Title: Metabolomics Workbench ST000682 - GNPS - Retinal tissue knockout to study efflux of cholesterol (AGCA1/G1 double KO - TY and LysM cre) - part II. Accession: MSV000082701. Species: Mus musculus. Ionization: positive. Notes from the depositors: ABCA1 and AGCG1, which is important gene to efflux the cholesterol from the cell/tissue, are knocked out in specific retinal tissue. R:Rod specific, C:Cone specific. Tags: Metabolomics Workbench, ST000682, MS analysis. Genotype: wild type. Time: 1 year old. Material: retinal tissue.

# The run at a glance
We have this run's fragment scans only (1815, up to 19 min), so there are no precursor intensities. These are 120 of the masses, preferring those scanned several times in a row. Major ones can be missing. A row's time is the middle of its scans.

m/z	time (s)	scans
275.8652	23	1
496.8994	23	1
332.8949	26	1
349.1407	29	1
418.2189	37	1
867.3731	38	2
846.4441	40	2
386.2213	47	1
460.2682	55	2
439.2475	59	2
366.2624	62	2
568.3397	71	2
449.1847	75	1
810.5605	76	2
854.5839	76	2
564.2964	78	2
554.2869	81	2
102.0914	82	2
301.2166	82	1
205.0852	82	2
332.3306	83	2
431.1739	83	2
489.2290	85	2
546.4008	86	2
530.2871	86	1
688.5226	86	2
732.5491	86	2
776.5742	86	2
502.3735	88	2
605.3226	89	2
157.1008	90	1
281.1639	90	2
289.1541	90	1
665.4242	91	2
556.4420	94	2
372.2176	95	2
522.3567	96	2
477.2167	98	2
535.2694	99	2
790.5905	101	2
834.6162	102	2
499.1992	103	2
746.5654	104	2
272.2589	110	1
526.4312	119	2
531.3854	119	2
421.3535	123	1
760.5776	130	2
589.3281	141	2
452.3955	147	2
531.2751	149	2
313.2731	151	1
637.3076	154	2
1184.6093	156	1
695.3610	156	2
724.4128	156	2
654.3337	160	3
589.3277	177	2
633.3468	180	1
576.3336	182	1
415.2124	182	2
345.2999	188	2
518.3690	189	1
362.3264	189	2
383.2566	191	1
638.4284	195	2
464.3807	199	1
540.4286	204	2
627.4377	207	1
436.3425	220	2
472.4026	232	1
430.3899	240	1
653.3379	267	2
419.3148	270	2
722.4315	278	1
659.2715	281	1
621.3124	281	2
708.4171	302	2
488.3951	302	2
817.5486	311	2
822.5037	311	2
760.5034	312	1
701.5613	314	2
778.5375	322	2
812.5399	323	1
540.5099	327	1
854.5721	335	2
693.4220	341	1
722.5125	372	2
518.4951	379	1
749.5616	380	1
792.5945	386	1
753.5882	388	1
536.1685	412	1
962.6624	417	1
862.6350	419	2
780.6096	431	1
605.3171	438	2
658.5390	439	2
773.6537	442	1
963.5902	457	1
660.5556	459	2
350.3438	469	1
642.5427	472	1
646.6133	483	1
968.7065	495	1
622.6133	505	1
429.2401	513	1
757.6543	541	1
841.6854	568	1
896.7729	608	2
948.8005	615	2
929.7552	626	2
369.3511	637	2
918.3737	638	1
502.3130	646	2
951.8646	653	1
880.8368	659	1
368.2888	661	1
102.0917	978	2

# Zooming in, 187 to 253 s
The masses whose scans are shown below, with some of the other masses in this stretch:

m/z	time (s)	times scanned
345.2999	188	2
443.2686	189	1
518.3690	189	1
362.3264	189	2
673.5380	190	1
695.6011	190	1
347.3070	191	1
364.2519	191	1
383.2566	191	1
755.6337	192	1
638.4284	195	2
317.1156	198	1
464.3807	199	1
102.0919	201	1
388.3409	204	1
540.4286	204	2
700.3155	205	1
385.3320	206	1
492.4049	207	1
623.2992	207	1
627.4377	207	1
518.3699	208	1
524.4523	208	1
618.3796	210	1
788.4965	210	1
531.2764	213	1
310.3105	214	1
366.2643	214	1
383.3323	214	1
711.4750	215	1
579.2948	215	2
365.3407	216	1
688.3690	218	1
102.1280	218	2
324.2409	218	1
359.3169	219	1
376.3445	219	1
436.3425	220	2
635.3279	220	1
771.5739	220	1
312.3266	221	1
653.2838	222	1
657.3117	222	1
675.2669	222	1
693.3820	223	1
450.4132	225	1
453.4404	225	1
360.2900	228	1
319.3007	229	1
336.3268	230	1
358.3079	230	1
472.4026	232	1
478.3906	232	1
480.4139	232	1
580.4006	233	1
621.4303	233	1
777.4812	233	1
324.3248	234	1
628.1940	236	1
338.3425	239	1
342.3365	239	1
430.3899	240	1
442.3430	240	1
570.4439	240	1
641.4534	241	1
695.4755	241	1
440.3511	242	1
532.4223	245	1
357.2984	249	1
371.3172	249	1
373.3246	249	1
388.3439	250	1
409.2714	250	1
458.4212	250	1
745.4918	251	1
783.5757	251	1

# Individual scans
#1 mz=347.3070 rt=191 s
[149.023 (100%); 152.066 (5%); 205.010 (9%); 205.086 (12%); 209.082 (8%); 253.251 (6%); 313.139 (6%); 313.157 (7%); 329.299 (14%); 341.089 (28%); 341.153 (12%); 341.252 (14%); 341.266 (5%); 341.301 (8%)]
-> Best ion formula, uncertain: C20H41O4+. The selected precursor is its M+2 isotope peak.

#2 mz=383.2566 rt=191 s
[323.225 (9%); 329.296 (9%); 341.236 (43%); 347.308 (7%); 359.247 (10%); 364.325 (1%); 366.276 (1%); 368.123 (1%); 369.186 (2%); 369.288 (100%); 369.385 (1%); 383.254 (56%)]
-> Composition C20H40KO4+; not identified further. Another ion of the same compound would help confirm this. Some main peaks are unassigned, so the spectrum may be mixed.

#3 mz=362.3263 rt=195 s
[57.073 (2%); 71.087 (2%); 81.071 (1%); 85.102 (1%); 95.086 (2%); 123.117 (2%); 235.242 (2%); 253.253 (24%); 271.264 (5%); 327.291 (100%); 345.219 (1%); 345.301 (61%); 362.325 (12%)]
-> Likely the lipid MG 17:0 (C20H40O4, [M+NH4]+). Confidence 0.83.
Fragment ions: 253.253 = C17H33O+; 271.264 = C17H35O2+; 327.291 = C20H39O3+; 345.301 = C20H41O4+; 362.325 = precursor

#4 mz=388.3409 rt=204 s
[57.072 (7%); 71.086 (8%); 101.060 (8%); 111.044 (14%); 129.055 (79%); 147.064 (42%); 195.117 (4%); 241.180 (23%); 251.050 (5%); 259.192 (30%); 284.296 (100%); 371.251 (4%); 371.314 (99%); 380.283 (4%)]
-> Composition C22H46NO4+; not identified further. Confidence 1.00.
Fragment ions: 71.086 = C5H11+; 101.060 = C5H9O2+; 111.044 = C6H7O2+; 129.055 = C6H9O3+; 147.064 = C6H11O4+; 259.192 = C14H27O4+; 284.296 = C18H38NO+; 371.314 = C22H43O4+

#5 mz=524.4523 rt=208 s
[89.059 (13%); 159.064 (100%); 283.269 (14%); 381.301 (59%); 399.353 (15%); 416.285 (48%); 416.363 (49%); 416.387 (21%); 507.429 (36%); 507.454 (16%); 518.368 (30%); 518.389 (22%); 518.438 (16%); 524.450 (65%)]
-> Fragments with one fitting formula: 89.059 C4H9O2+. No formula scored well. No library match.

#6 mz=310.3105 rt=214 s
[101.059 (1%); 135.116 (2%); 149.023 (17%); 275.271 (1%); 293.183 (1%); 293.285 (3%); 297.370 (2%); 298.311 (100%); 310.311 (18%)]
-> Best ion formula, uncertain: C20H40NO+. Confidence 0.85.

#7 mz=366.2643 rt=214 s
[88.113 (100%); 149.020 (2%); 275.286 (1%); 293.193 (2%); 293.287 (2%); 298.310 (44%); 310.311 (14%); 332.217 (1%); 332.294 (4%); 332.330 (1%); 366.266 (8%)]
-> Best ion formula, uncertain: C21H36NO4+. Confidence 0.51.
Fragment ions: 88.113 = C5H14N+; 366.266 = precursor

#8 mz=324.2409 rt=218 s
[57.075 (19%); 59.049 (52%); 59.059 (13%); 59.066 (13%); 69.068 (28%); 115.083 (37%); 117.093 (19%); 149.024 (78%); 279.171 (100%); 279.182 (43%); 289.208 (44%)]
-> Losses from the precursor: C2H7N to 279.182. Fragments with one fitting formula: 59.059 C2H7N2+, 59.049 C3H7O+. No formula scored well. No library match.

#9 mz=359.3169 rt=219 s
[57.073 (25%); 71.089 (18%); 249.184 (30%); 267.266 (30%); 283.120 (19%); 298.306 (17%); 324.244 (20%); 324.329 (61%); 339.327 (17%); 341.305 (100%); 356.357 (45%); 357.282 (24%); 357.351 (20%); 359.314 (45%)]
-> Tentatively the lipid MG 18:0 (C21H42O4, [M+H]+). Some main peaks are unassigned, so the spectrum may be mixed.

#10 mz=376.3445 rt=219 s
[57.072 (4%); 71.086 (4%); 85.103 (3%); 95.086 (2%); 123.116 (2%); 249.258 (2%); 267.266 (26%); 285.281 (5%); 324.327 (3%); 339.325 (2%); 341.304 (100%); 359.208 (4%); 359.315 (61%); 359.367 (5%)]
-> Comes out with scan 9, and the two masses fit one molecule, C21H42O4, as [M+H]+ there and [M+NH4]+ here. So this ion is probably C21H46NO4+.
Fragment ions: 285.281 = C18H37O2+; 341.304 = C21H41O3+; 359.315 = C21H43O4+

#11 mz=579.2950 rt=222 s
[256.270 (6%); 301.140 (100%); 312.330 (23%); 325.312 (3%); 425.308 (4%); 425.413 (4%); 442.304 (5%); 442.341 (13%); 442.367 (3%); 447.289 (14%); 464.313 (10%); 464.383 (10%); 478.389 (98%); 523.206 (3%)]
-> Composition C32H44NaO8+; not identified further. Another ion of the same compound would help confirm this. Some main peaks are unassigned, so the spectrum may be mixed.

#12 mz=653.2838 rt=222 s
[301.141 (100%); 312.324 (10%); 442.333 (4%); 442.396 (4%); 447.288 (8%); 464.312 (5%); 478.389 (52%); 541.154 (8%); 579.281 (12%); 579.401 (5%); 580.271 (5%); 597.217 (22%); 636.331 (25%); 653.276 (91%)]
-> Losses from the precursor: C4H8 to 597.217, C2H2O3 to 579.281. No formula scored well. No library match.

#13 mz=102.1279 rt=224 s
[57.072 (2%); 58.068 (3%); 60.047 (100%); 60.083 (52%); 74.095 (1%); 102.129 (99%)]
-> Best ion formula, uncertain: C6H16N+. Some main peaks are unassigned, so the spectrum may be mixed.

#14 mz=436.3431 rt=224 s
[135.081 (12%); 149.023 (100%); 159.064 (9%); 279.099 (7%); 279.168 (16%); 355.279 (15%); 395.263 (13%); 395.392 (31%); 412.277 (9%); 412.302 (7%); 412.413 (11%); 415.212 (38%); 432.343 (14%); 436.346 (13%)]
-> Composition C26H46NO4+; not identified further. Some main peaks are unassigned, so the spectrum may be mixed.

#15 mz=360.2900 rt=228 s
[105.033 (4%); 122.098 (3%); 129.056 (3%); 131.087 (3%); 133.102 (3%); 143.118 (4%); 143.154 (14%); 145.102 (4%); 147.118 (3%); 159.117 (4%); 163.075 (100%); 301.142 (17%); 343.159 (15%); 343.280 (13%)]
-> Best ion formula, uncertain: C23H38NO2+. Confidence 0.81.
Fragment ions: 163.075 = C10H11O2+

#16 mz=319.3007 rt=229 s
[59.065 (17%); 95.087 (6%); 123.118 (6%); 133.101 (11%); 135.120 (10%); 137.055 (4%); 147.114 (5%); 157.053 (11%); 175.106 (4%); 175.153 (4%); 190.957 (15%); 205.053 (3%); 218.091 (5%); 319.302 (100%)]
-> Best ion formula, uncertain: C22H39O+. Another ion of the same compound would help confirm this.

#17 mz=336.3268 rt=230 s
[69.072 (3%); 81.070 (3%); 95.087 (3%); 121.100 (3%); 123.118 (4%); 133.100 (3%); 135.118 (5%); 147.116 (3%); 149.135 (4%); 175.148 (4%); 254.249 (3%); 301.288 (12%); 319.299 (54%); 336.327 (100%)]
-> Best ion formula, uncertain: C22H42NO+. Confidence 0.82.
Fragment ions: 81.070 = C6H9+; 95.087 = C7H11+; 123.118 = C9H15+; 133.100 = C10H13+; 135.118 = C10H15+; 147.116 = C11H15+; 175.148 = C13H19+; 254.249 = C16H32NO+; 301.288 = C22H37+; 319.299 = C22H39O+; 336.327 = precursor

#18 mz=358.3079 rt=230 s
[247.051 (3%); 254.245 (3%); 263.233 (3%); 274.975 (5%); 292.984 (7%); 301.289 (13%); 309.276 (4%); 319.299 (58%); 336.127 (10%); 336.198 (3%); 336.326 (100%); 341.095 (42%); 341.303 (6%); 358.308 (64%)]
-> Best ion formula, uncertain: C22H41NNaO+. Another ion of the same compound would help confirm this.

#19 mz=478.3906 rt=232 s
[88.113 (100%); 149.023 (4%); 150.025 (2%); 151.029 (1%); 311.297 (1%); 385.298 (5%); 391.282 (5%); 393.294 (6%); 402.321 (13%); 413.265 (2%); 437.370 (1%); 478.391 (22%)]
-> Best ion formula, uncertain: C29H52NO4+. Confidence 0.74.
Fragment ions: 88.113 = C5H14N+; 391.282 = C24H39O4+; 478.391 = precursor

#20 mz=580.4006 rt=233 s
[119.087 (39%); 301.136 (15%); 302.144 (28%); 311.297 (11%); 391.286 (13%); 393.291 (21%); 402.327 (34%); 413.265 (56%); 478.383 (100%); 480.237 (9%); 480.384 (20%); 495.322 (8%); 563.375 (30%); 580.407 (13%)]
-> Losses from the precursor: NH3 to 563.375. Fragments with one fitting formula: 119.087 C9H11+. Ranked ion formulas (unconfirmed): C31H54N3O7+ 0.10. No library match.

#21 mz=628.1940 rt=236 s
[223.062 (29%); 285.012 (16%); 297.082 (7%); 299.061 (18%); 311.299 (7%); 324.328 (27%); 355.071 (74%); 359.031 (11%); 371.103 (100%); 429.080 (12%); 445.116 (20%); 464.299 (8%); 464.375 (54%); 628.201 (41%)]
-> Likely siloxane background ion. Confidence 0.95.

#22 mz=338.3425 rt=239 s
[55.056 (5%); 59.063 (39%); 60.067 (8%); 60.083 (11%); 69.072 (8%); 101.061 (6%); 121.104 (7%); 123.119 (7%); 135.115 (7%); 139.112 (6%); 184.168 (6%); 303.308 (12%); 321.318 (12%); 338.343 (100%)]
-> Composition C22H44NO+; not identified further.

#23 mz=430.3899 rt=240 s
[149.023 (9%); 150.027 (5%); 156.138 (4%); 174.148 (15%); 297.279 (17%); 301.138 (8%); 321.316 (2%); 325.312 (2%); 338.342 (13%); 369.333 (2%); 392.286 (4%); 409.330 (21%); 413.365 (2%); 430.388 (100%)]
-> Likely formula C25H51NO4 ([M+H]+, ion C25H52NO4+).

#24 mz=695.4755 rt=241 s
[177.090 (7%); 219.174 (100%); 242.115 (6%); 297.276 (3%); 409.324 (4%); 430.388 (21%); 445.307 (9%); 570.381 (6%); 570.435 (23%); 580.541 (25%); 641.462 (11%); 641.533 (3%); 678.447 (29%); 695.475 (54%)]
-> Best ion formula, uncertain: C40H63N4O6+. Confidence 0.51.
Fragment ions: 219.174 = C15H23O+; 242.115 = C10H16N3O4+; 409.324 = C27H41N2O+; 430.388 = C25H52NO4+; 445.307 = C26H41N2O4+; 570.381 = C34H52NO6+; 641.462 = C37H61N4O5+; 678.447 = C40H60N3O6+; 695.475 = precursor

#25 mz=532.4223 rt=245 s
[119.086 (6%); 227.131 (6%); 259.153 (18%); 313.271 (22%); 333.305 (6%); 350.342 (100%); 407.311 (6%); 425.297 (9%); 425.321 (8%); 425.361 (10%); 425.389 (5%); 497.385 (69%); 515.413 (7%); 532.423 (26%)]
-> Losses from the precursor: H2O + NH3 to 497.385. Fragments with one fitting formula: 119.086 C9H11+. No formula scored well. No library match.

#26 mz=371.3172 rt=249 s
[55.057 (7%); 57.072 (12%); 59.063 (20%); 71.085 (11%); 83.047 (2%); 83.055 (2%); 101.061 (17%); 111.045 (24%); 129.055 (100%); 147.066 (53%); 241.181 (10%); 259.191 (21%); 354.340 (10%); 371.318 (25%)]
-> C22H42O4, seen as [M+H]+. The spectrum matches Di(2-ethylhexyl) adipate, CCCCC(CC)COC(=O)CCCCC(=O)OCC(CC)CCCC (MSI level 2).
Fragment ions: 71.085 = C5H11+; 101.061 = C5H9O2+; 111.045 = C6H7O2+; 129.055 = C6H9O3+; 147.066 = C6H11O4+; 241.181 = C14H25O3+ (piece *C(=O)CCCCC(=O)OCC(CC)CCCC); 259.191 = C14H27O4+ (piece *OC(=O)CCCCC(=O)OCC(CC)CCCC); 371.318 = precursor

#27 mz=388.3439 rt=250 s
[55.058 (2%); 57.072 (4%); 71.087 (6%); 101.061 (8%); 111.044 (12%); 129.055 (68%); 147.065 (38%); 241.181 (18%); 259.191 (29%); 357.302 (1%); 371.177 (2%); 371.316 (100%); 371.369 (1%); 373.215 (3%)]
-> Appears at about the same time as scan 26, and the two masses fit one molecule, C22H42O4, as [M+H]+ there and [M+NH4]+ here. Likely Di(2-ethylhexyl) adipate, CCCCC(CC)COC(=O)CCCCC(=O)OCC(CC)CCCC or a close isomer (C22H42O4, [M+NH4]+). Confidence 0.74. Class: Fatty Acyls.
Candidates for C22H42O4 [M+NH4]+, with the chance of each: 0.42 Di(2-ethylhexyl) adipate, CCCCC(CC)COC(=O)CCCCC(=O)OCC(CC)CCCC; 0.07 Dioctyl adipate, CCCCCCCCOC(=O)CCCCC(=O)OCCCCCCCC; 0.51 something else
Fragment ions: 111.044 = C6H7O2+; 129.055 = C6H9O3+; 147.065 = C6H11O4+; 259.191 = C14H27O4+; 371.316 = C22H43O4+

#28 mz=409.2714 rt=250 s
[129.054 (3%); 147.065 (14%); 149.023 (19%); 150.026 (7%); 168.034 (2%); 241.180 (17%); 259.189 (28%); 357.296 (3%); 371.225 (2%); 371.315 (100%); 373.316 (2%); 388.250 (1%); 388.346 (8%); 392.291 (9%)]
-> Comes out with scan 26, and the two masses fit one molecule, C22H42O4, as [M+H]+ there and [M+K]+ here. That would make the ion C22H42KO4+.

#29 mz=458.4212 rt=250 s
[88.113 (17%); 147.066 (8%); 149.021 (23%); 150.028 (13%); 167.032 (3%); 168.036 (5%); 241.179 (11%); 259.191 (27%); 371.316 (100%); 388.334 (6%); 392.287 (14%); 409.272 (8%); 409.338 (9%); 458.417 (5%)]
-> Fragments with one fitting formula: 88.113 C5H14N+. Ranked ion formulas (unconfirmed): C27H56NO4+ 0.38. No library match.

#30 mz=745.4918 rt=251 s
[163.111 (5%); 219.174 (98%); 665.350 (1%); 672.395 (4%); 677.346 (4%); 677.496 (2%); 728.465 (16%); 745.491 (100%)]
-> [M+NH4]+ of C44H61N3O6; best candidate, uncertain: CC(C)(C)c1cc(Cn2c(=O)n(Cc3cc(C(C)(C)C)c(O)c(C(C)(C)C)c3)c(=O)n(Cc3cc(C(C)(C)C)c(O)c(C(C)(C)C)c3)c2=O)ccc1O. Confidence 0.67.
Candidates for C44H61N3O6 [M+NH4]+, with the chance of each: 0.67 CC(C)(C)c1cc(Cn2c(=O)n(Cc3cc(C(C)(C)C)c(O)c(C(C)(C)C)c3)c(=O)n(Cc3cc(C(C)(C)C)c(O)c(C(C)(C)C)c3)c2=O)ccc1O; 0.33 something else
Fragment ions: 163.111 = C11H15O+; 219.174 = C15H23O+; 728.465 = C44H62N3O6+; 745.491 = precursor

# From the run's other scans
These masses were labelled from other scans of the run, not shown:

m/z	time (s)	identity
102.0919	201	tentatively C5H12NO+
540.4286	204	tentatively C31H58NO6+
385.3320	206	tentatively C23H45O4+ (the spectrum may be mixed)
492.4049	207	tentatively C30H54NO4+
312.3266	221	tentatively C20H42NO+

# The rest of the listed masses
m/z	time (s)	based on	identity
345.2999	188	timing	probably [M+H]+ of the molecule that gives 362.3264 (likely MG 17:0)
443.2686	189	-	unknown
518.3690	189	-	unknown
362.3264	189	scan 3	likely MG 17:0, C20H40O4 [M+NH4]+
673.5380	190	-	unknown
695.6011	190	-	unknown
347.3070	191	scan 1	perhaps an isotope peak of C20H41O4+
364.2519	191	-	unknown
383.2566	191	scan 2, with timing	probably [M+K]+ of the molecule that gives 362.3264 (likely MG 17:0)
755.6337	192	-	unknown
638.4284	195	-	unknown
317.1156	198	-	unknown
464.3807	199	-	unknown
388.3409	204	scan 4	C22H46NO4+
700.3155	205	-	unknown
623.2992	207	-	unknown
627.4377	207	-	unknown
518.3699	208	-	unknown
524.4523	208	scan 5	unknown
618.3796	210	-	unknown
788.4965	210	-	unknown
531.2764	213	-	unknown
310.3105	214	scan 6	tentatively C20H40NO+
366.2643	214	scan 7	tentatively C21H36NO4+
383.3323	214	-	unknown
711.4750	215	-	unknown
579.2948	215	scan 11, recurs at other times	probably C32H44NaO8+ (the spectrum may be mixed) (perhaps background, or a peak's tail)
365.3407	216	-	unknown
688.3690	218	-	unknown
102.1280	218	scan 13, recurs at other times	tentatively C6H16N+ (the spectrum may be mixed) (perhaps background, or a peak's tail)
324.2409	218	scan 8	unknown
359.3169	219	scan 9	tentatively MG 18:0, C21H42O4 [M+H]+ (the spectrum may be mixed)
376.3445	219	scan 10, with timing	probably [M+NH4]+ of the molecule that gives 359.3169 (tentatively MG 18:0)
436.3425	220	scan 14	probably C26H46NO4+ (the spectrum may be mixed)
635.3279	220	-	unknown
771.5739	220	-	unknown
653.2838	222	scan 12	unknown
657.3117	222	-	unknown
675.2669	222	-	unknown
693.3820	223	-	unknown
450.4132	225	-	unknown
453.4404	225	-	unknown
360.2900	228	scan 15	tentatively C23H38NO2+
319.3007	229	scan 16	tentatively C22H39O+
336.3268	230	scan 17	tentatively C22H42NO+
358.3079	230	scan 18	tentatively C22H41NNaO+
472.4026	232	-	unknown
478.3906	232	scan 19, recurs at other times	tentatively C29H52NO4+ (perhaps background, or a peak's tail)
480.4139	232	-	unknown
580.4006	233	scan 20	unknown
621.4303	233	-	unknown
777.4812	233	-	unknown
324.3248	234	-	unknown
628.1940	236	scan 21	probably a siloxane background ion
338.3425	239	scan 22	probably C22H44NO+
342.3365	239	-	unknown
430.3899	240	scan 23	probably C25H51NO4 [M+H]+
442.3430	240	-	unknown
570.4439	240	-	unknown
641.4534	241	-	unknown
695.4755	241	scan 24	tentatively C40H63N4O6+
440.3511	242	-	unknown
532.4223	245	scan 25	unknown
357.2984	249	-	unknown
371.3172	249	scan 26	putatively Di(2-ethylhexyl) adipate, C22H42O4 [M+H]+, usually a lab contaminant
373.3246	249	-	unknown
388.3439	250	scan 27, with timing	probably [M+NH4]+ of the molecule that gives 371.3172 (putatively Di(2-ethylhexyl) adipate), usually a lab contaminant
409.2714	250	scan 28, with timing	probably [M+K]+ of the molecule that gives 371.3172 (putatively Di(2-ethylhexyl) adipate), usually a lab contaminant
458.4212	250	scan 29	unknown
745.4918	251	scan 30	tentatively CC(C)(C)c1cc(Cn2c(=O)n(Cc3cc(C(C)(C)C)c(O)c(C(C)(C)C)c3)c(=O)n(Cc3cc(C(C)(C)C)c(O)c(C(C)(C)C)c3)c2=O)ccc1O, C44H61N3O6 [M+NH4]+, usually a lab contaminant
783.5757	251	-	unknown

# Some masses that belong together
- At 189 s, 3 masses probably come from one molecule, likely MG 17:0 (C20H40O4): 362.3264 [M+NH4]+, 345.2999 [M+H]+ and 383.2566 [M+K]+.
- At 219 s, 2 masses probably come from one molecule, tentatively MG 18:0 (C21H42O4): 359.3169 [M+H]+ and 376.3445 [M+NH4]+.
- At 249 s, 3 masses probably come from one molecule, putatively Di(2-ethylhexyl) adipate (C22H42O4), usually a lab contaminant: 371.3172 [M+H]+, 388.3439 [M+NH4]+ and 409.2714 [M+K]+.